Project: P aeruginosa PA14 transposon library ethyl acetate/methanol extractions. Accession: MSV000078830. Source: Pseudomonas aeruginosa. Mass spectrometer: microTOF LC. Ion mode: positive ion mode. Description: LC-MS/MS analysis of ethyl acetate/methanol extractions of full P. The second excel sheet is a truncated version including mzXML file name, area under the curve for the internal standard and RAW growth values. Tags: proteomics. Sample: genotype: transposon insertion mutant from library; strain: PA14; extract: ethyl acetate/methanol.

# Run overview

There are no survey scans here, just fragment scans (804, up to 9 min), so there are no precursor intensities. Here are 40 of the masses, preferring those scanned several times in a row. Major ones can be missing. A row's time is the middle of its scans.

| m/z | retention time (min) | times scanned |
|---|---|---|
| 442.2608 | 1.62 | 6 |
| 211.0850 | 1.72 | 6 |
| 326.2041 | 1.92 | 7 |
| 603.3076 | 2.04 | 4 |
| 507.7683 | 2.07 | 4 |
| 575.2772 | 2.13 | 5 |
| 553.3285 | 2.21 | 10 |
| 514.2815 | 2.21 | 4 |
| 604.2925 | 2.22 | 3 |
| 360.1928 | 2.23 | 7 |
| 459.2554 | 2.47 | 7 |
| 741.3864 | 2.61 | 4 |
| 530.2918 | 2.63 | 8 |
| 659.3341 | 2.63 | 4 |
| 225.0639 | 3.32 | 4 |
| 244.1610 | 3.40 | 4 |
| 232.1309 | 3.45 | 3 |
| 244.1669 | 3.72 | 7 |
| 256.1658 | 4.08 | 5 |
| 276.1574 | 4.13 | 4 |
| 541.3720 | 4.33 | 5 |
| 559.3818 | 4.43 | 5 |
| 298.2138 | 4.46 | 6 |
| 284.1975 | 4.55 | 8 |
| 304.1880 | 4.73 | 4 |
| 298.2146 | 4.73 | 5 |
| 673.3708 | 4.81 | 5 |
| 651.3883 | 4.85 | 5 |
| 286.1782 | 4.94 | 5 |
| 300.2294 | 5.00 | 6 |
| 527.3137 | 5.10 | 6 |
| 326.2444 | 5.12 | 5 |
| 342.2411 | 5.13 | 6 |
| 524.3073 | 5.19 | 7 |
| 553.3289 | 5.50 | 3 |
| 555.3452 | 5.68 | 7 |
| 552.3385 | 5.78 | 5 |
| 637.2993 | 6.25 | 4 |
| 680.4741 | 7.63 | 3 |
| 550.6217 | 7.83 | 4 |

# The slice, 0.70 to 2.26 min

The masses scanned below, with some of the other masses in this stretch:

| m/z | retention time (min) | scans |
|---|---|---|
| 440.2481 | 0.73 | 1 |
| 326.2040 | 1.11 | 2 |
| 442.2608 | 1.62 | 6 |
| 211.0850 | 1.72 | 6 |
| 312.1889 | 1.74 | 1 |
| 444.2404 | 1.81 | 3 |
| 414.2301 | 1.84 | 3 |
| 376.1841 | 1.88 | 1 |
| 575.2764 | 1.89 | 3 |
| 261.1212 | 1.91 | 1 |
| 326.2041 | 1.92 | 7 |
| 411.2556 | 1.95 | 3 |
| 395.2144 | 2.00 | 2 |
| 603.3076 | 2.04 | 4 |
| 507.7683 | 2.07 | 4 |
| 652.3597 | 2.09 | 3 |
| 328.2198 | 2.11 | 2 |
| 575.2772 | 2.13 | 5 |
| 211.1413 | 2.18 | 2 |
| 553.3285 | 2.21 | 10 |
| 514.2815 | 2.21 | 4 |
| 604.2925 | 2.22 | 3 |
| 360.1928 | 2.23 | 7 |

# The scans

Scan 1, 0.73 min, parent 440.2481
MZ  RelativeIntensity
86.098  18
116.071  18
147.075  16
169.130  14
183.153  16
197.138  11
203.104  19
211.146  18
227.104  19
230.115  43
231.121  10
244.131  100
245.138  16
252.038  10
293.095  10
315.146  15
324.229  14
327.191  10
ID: Likely formula C20H33N5O6 ([M+H]+, ion C20H34N5O6+). This scan alone may not settle the call.
Structure candidates for C20H33N5O6 [M+H]+, most likely first: 19% CC(C)C(NC(=O)C1CCCN1)C(=O)N1CCCC1C(=O)NC(CCC(N)=O)C(=O)O (in silico) | 81% something else
Annotated peaks: 327.191: C16H27N2O5+ | 324.229: C17H30N3O3+ | 203.104: C8H15N2O4+ | 197.138: C9H17N4O+ | 147.075: C5H11N2O3+ | 116.071: C5H10NO2+

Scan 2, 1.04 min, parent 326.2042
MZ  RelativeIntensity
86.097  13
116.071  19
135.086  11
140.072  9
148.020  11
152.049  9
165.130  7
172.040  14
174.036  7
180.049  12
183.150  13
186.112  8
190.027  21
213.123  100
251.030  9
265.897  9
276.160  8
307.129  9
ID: Tentative composition C16H28N3O4+.
Structure candidates for C16H27N3O4 [M+H]+, most likely first: 38% Ile-Pro-Pro, CCC(C)C(N)C(=O)N1CCCC1C(=O)N1CCCC1C(=O)O | 12% Leu-Pro-Pro, CC(C)CC(N)C(=O)N1CCCC1C(=O)N1CCCC1C(=O)O | 50% something else
Annotated peaks: 213.123: C10H17N2O3+ | 186.112: C9H16NO3+ | 183.150: C10H19N2O+ | 172.040: C10H6NO2+ | 152.049: C11H6N+ | 140.072: C7H10NO2+ | 116.071: C5H10NO2+ | 86.097: C5H12N+

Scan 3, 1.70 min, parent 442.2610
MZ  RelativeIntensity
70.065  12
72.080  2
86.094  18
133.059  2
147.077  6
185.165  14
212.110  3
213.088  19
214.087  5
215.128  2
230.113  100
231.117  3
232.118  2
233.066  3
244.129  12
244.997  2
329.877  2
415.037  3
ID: Likely formula C20H35N5O6 ([M+H]+, ion C20H36N5O6+).
Structure candidates for C20H35N5O6 [M+H]+, most likely first: 10% CCC(C)C(N)C(=O)NC(C(=O)N1CCCC1C(=O)NC(CC(N)=O)C(=O)O)C(C)C (in silico) | 5% CC(C)CC(N)C(=O)NC(C(=O)N1CCCC1C(=O)NC(CC(N)=O)C(=O)O)C(C)C (in silico) | 85% something else
Annotated peaks: 244.129: C10H18N3O4+ | 230.113: C9H16N3O4+ | 214.087: C13H12NO2+ | 213.088: C9H13N2O4+ | 185.165: C10H21N2O+ | 147.077: C5H11N2O3+ | 70.065: C4H8N+

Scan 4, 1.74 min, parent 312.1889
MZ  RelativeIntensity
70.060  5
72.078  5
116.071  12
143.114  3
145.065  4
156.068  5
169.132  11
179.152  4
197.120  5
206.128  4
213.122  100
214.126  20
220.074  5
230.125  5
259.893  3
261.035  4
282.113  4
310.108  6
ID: [M+H]+ of C15H25N3O4; probably Val-pro-pro, CC(C)C(N)C(=O)N1CCCC1C(=O)N1CCCC1C(=O)O or a near isomer.
Annotated peaks: 213.122: C10H17N2O3+ | 179.152: C11H19N2+ | 169.132: C9H17N2O+ | 145.065: C10H9O+ | 116.071: C5H10NO2+

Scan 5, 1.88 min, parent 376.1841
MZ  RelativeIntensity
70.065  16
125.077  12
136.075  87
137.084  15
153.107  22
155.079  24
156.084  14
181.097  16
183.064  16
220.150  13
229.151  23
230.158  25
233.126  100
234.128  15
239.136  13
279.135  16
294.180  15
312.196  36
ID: Tentative composition C19H26N3O5+. This scan alone may not settle the call.
Structure candidates for C19H25N3O5 [M+H]+, most likely first: 24% Pro-Tyr-Pro, O=C(NC(Cc1ccc(O)cc1)C(=O)N1CCCC1C(=O)O)C1CCCN1 | 76% something else
Annotated peaks: 294.180: C15H24N3O3+ | 279.135: C14H19N2O4+ | 239.136: C12H19N2O3+ | 181.097: C9H13N2O2+ | 136.075: C8H10NO+ | 70.065: C4H8N+

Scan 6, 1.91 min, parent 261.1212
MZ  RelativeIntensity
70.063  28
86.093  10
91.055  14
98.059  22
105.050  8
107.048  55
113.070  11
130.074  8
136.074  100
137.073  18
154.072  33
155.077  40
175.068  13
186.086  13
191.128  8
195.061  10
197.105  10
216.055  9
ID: [M+H]+ of C14H16N2O3; probably cyclo(tyrosyl-prolyl), O=C1NC(Cc2ccc(O)cc2)C(=O)N2CCCC12 or a near isomer.

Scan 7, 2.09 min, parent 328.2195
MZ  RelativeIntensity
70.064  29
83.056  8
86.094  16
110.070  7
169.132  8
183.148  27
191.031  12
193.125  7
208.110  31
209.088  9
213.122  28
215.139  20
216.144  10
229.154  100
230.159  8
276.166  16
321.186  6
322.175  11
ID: Tentative composition C16H30N3O4+.
Structure candidates for C16H29N3O4 [M+H]+, most likely first: 21% Diprotin B, CC(C)CC(NC(=O)C1CCCN1C(=O)C(N)C(C)C)C(=O)O | 12% CCC(C)C(NC(=O)C1CCCN1C(=O)C(N)C(C)C)C(=O)O | 5% Ile-Pro-Val, CCC(C)C(N)C(=O)N1CCCC1C(=O)NC(C(=O)O)C(C)C | 62% something else
Annotated peaks: 229.154: C11H21N2O3+ | 215.139: C10H19N2O3+ | 213.122: C10H17N2O3+ | 183.148: C10H19N2O+ | 169.132: C9H17N2O+ | 110.070: C5H8N3+ | 70.064: C4H8N+

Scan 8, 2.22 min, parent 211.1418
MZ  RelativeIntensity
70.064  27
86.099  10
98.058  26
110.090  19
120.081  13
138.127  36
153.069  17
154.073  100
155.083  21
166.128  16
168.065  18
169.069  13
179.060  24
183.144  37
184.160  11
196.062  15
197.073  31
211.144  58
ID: [M+H]+ of C11H18N2O2; a weak lead is Cyclo(proline-leucine), CC(C)CC1NC(=O)C2CCCN2C1=O or something close to it.
Annotated peaks: 211.144: precursor | 155.083: C7H11N2O2+ | 138.127: C9H16N+ | 120.081: C8H10N+ | 98.058: C5H8NO+ | 70.064: C4H8N+

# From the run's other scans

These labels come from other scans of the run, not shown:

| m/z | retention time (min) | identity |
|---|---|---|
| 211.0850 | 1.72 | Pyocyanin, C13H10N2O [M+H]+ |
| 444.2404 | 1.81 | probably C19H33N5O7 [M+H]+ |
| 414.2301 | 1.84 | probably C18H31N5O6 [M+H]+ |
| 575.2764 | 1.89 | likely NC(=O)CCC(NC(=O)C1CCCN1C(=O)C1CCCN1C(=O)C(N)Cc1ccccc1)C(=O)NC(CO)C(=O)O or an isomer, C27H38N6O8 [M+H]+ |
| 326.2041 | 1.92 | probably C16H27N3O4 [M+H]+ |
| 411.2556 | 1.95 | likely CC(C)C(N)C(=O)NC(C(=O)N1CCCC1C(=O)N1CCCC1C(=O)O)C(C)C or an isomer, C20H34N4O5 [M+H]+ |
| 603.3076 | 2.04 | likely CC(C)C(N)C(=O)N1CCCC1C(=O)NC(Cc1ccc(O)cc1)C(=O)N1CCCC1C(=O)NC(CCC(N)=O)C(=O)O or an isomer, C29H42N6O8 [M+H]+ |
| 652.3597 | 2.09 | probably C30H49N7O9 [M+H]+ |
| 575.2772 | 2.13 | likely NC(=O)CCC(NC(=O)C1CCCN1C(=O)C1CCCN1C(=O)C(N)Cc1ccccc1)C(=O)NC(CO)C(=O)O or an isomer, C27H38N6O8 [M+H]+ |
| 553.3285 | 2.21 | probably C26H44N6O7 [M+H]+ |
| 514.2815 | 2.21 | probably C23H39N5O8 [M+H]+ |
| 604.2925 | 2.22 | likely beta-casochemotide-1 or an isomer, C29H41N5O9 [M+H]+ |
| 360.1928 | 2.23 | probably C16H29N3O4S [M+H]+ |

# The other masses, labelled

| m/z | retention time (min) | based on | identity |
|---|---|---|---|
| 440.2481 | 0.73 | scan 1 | probably C20H33N5O6 [M+H]+ |
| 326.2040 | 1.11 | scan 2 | tentatively C16H28N3O4+ |
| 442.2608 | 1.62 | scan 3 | probably C20H35N5O6 [M+H]+ |
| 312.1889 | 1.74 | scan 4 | likely Val-pro-pro or an isomer, C15H25N3O4 [M+H]+ |
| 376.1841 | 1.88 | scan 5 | tentatively C19H26N3O5+ |
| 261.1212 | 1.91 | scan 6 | likely cyclo(tyrosyl-prolyl) or an isomer, C14H16N2O3 [M+H]+ |
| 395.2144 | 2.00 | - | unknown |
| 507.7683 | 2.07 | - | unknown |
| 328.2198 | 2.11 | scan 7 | tentatively C16H30N3O4+ |
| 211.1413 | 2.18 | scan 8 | tentatively Cyclo(proline-leucine) or an isomer, C11H18N2O2 [M+H]+ |